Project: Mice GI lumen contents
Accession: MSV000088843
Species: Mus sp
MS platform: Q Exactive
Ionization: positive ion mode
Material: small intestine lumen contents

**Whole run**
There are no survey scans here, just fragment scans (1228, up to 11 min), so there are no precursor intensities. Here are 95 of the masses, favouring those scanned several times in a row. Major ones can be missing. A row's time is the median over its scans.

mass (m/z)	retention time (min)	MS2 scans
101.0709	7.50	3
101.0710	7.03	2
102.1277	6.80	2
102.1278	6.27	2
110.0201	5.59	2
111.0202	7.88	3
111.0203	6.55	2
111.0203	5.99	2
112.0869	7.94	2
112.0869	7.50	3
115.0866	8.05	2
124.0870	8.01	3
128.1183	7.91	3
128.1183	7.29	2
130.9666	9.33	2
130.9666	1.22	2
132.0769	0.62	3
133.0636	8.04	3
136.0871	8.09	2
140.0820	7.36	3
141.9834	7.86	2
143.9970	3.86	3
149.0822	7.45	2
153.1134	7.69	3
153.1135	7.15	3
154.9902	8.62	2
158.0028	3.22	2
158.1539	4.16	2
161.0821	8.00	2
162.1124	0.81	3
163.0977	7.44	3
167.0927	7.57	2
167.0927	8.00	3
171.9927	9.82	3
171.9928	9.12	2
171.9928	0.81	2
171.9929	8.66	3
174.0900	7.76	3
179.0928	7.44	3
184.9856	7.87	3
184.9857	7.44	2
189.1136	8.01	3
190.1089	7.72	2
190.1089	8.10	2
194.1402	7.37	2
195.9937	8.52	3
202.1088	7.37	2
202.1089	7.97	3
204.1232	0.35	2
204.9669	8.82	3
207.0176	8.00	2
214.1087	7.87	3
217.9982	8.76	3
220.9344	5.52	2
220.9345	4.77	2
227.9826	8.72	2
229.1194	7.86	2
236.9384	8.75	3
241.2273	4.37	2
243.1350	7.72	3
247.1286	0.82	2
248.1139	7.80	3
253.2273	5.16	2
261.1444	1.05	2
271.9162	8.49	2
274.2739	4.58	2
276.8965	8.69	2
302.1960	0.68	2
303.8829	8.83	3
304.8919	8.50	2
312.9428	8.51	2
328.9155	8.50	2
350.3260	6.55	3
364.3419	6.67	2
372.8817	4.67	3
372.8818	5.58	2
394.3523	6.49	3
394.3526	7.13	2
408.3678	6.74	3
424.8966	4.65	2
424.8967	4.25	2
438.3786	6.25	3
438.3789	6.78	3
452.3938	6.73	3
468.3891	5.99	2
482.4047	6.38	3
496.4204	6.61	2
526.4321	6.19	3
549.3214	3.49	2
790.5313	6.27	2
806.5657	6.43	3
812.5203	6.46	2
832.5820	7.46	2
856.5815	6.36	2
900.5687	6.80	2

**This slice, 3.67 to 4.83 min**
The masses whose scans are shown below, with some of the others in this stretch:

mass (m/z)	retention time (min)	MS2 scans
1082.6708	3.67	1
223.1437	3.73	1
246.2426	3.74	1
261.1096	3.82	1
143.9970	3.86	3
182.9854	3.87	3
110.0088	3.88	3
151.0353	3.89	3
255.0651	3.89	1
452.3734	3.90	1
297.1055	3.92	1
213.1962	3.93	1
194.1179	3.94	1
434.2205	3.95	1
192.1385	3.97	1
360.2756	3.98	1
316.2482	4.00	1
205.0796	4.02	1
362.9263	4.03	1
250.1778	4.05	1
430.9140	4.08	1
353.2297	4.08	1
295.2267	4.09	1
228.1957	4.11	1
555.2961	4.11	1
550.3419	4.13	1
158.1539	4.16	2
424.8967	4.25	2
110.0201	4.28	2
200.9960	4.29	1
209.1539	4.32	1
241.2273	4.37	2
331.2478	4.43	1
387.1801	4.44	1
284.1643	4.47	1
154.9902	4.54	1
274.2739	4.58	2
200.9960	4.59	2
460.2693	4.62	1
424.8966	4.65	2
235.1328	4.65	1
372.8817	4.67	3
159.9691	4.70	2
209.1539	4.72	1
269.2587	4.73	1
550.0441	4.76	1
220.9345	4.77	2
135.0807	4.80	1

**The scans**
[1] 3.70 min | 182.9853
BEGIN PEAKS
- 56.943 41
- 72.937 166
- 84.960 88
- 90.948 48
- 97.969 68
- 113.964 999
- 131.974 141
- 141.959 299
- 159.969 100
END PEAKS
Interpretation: Reads as inorganic or metal-containing ion. (p = 0.80)

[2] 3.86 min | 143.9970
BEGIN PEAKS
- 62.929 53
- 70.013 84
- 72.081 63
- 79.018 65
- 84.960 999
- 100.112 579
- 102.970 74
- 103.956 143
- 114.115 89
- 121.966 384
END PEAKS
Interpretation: Reads as inorganic or metal-containing ion. A better scan would help confirm this. (p = 0.78)

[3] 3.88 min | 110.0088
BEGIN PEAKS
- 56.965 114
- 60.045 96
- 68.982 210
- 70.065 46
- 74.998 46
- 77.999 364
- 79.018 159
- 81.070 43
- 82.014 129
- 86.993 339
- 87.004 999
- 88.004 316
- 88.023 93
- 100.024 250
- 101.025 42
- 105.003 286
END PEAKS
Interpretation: Likely magnesium adduct ion: MgC3H4NO2+. (p = 0.96)

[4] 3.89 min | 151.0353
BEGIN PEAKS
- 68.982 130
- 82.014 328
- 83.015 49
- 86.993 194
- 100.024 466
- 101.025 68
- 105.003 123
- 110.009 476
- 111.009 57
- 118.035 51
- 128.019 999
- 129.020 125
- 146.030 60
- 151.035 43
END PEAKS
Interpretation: Likely magnesium adduct ion: MgC5H7N2O2+. (p = 0.79)

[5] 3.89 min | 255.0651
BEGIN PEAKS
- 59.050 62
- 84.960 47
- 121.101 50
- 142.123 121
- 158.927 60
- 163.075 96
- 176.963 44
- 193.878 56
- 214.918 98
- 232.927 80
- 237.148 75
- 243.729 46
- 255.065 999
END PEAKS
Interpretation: Best ion formula, uncertain: C15H11O4+. A better scan would help confirm this.

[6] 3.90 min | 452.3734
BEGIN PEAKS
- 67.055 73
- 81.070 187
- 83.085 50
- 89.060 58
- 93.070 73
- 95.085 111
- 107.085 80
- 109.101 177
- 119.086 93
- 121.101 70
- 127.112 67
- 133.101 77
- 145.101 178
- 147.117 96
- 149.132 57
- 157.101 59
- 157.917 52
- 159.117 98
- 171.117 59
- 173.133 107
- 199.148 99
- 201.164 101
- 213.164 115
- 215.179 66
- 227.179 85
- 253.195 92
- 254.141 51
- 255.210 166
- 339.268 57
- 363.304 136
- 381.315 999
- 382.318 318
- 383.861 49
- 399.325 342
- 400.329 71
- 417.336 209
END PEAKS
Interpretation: Losses from the precursor: H2O + NH3 to 417.336. C27H50NO4+; most likely C27H46O4 as [M+NH4]+. No structure assigned. (p = 0.96).
Ranked candidates for C27H46O4 [M+NH4]+: 3alpha,7alpha,12alpha-trihydroxy-5beta-cholestan-26-al, CC(C=O)CCCC(C)C1CCC2C3C(O)CC4CC(O)CCC4(C)C3CC(O)C12C (0.12); 5-Cholestene-3beta,7alpha,12alpha,25-tetrol, CC(CCCC(C)(C)O)C1CCC2C3C(O)C=C4CC(O)CCC4(C)C3CC(O)C12C (0.04); CC(CCC(O)C(C)(C)O)C1CCC2C3C(O)CC4CC(=O)CCC4(C)C3CCC12C (0.03); something else (0.81)

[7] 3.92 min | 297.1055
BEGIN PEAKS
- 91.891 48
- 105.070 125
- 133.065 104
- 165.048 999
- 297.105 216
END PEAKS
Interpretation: By mass alone: 105.070 C8H9+. Tentative formulas, best first: C17H17N2OS+ 0.87. The first would be C17H16N2OS as [M+H]+. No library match.

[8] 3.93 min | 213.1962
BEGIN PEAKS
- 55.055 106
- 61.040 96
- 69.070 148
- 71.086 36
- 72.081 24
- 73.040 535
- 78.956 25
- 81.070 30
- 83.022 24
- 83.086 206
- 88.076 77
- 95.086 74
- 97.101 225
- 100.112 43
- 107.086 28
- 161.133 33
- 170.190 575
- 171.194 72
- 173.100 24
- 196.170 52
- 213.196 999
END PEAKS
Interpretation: C12H25N2O+; most likely C12H24N2O as [M+H]+. No structure assigned. (p = 0.93).
Ranked candidates for C12H24N2O [M+H]+: C=CCCCCCCCCCNC(N)=O (in silico) (0.20); 5-nonyl-4,5-dihydro-1,3-oxazol-2-amine, CCCCCCCCCC1CN=C(N)O1 (0.05); something else (0.75)

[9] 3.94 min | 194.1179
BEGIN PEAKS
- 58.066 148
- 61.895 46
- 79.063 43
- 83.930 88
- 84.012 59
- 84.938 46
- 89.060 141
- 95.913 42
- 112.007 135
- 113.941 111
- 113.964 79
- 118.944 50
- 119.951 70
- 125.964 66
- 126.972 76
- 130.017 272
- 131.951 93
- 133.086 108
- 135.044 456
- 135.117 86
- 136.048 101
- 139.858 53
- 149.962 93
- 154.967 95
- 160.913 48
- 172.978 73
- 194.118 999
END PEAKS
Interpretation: Losses from the precursor: C3H9N to 135.044. Best ion formula, uncertain: C11H16NO2+. A better scan would help confirm this.

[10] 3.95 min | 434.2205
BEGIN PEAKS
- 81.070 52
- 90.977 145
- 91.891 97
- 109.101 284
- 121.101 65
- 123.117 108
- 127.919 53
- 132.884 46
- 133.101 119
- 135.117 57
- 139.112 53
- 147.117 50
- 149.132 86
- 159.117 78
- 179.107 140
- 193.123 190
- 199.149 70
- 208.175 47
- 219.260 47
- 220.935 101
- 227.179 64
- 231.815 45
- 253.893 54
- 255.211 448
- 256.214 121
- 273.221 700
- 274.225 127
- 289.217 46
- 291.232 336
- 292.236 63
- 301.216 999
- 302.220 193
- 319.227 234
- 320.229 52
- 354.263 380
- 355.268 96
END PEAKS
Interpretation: Losses from the precursor: SO3 to 354.263. Best ion formula, uncertain: C20H36NO7S+. (p = 0.78)

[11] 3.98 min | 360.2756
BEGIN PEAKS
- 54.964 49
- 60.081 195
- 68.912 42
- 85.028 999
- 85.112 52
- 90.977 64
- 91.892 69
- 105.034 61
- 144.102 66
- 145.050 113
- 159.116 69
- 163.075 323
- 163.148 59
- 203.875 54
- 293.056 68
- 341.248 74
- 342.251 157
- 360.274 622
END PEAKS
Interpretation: Fragment formulas: 163.075 C10H11O2+, 159.116 C12H15+, 145.050 C6H9O4+, 144.102 C7H14NO2+, 85.028 C4H5O2+, 60.081 C3H10N+. Lipid: CAR 12:0;O (C19H37NO5, [M+H]+).

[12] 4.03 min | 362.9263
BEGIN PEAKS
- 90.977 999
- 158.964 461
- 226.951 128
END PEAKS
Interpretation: Reads as salt cluster ion. (p = 0.94)

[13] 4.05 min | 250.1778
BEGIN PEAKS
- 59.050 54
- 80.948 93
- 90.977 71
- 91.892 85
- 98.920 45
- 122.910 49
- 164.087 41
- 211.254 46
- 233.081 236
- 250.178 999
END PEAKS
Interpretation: Composition C13H25NNaO2+; not identified further. This ion alone may not settle the call.

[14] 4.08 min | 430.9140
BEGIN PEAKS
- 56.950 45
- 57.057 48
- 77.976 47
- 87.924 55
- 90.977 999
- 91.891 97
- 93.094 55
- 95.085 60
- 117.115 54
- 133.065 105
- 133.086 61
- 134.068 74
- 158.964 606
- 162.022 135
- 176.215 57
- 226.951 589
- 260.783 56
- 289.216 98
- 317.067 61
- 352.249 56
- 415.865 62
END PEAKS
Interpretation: Reads as salt cluster ion. (p = 0.84)

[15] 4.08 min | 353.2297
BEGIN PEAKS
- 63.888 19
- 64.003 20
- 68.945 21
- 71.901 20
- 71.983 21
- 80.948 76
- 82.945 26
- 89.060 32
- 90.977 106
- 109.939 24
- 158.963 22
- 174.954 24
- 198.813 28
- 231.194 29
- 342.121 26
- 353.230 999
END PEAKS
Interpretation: Best ion formula, uncertain: C18H34NaO5+. A better scan would help confirm this.

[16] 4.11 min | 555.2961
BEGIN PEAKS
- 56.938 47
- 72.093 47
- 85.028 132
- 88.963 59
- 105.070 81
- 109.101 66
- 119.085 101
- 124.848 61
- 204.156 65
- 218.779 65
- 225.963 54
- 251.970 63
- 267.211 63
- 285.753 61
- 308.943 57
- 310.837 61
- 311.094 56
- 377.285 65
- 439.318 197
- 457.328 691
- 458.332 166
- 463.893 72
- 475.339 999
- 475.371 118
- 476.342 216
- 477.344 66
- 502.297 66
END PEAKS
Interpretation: Peaks explained: 475.339 C27H48NaO5+, 457.328 C27H46NaO4+, 119.085 C9H11+, 85.028 C4H5O2+. C27H48NaO8S+; most likely C27H48O8S as [M+Na]+. No structure assigned. (p = 0.85)

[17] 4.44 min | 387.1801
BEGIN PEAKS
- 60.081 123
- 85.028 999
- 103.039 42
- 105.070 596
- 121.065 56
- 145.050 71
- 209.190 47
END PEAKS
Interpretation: Best ion formula, uncertain: C22H27O6+. (p = 0.73)

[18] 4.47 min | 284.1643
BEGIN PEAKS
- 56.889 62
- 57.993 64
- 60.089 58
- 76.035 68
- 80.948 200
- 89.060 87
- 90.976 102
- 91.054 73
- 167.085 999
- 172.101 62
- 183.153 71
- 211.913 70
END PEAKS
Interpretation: Composition C18H22NO2+; not identified further. (p = 0.95). Class: Benzene and substituted derivatives.
Ranked candidates for C18H18O2 [M+NH4]+: benzhydryl 3-methylbut-2-enoate, CC(C)=CC(=O)OC(c1ccccc1)c1ccccc1 (0.15); CC=C(C)C(=O)OC(c1ccccc1)c1ccccc1 (in silico) (0.04); something else (0.81)

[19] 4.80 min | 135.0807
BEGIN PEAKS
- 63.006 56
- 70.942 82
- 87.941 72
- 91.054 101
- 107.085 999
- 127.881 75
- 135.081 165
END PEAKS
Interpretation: Losses from the precursor: CO to 107.085. C9H11O+; most likely C9H10O as [M+H]+. No structure assigned. (p = 0.86).
Ranked candidates for C9H10O [M+H]+: 2,4-Dimethylbenzaldehyde, Cc1ccc(C=O)c(C)c1 (0.41); 3,4-Dimethylbenzaldehyde, Cc1ccc(C=O)cc1C (0.12); nona-3,4-dien-8-yn-2-one, C#CCCC=C=CC(C)=O (0.04); something else (0.43)

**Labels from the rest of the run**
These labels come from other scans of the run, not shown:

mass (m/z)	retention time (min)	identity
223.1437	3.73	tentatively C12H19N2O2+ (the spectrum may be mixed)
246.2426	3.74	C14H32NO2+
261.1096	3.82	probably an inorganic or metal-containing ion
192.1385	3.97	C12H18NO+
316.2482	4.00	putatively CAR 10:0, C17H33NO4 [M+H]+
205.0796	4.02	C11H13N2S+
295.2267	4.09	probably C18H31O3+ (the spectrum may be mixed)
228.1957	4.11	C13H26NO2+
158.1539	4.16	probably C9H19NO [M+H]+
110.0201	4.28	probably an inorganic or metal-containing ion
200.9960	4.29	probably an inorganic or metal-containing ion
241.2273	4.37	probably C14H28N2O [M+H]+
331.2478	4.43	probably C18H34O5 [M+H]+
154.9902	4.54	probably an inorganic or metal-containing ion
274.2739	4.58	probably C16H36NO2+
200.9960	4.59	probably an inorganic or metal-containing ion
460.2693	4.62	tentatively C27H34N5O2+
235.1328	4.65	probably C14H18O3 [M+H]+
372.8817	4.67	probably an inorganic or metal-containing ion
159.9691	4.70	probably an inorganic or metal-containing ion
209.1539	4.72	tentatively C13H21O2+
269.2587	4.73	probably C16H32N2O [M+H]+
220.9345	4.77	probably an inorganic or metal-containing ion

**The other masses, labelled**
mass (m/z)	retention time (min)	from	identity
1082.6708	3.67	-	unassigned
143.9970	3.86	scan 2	probably an inorganic or metal-containing ion
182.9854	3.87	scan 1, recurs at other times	probably an inorganic or metal-containing ion (perhaps background, or a peak's tail)
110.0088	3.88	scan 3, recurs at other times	probably a magnesium adduct ion (perhaps background, or a peak's tail)
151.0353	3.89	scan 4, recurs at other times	probably a magnesium adduct ion (perhaps background, or a peak's tail)
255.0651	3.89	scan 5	tentatively C15H11O4+
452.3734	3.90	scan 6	probably C27H46O4 [M+NH4]+
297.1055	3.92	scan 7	unassigned
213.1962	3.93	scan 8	probably C12H24N2O [M+H]+
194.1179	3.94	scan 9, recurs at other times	tentatively C11H16NO2+ (perhaps background, or a peak's tail)
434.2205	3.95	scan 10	tentatively C20H36NO7S+
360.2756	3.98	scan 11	CAR 12:0;O, C19H37NO5 [M+H]+
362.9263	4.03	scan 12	probably a salt cluster ion
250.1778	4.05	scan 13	probably C13H25NNaO2+
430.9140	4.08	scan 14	probably a salt cluster ion
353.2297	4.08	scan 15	tentatively C18H34NaO5+
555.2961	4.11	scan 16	probably C27H48O8S [M+Na]+
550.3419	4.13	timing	probably [M+NH4]+ of the molecule that gives 555.2961 (C27H48O8S)
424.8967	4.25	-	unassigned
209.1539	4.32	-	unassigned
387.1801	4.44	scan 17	tentatively C22H27O6+
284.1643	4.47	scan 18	C18H22NO2+
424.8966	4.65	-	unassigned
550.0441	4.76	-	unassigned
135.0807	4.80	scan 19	probably C9H10O [M+H]+

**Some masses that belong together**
- At 4.11 min, 2 masses probably come from one molecule, C27H48O8S: 555.2961 [M+Na]+ and 550.3419 [M+NH4]+.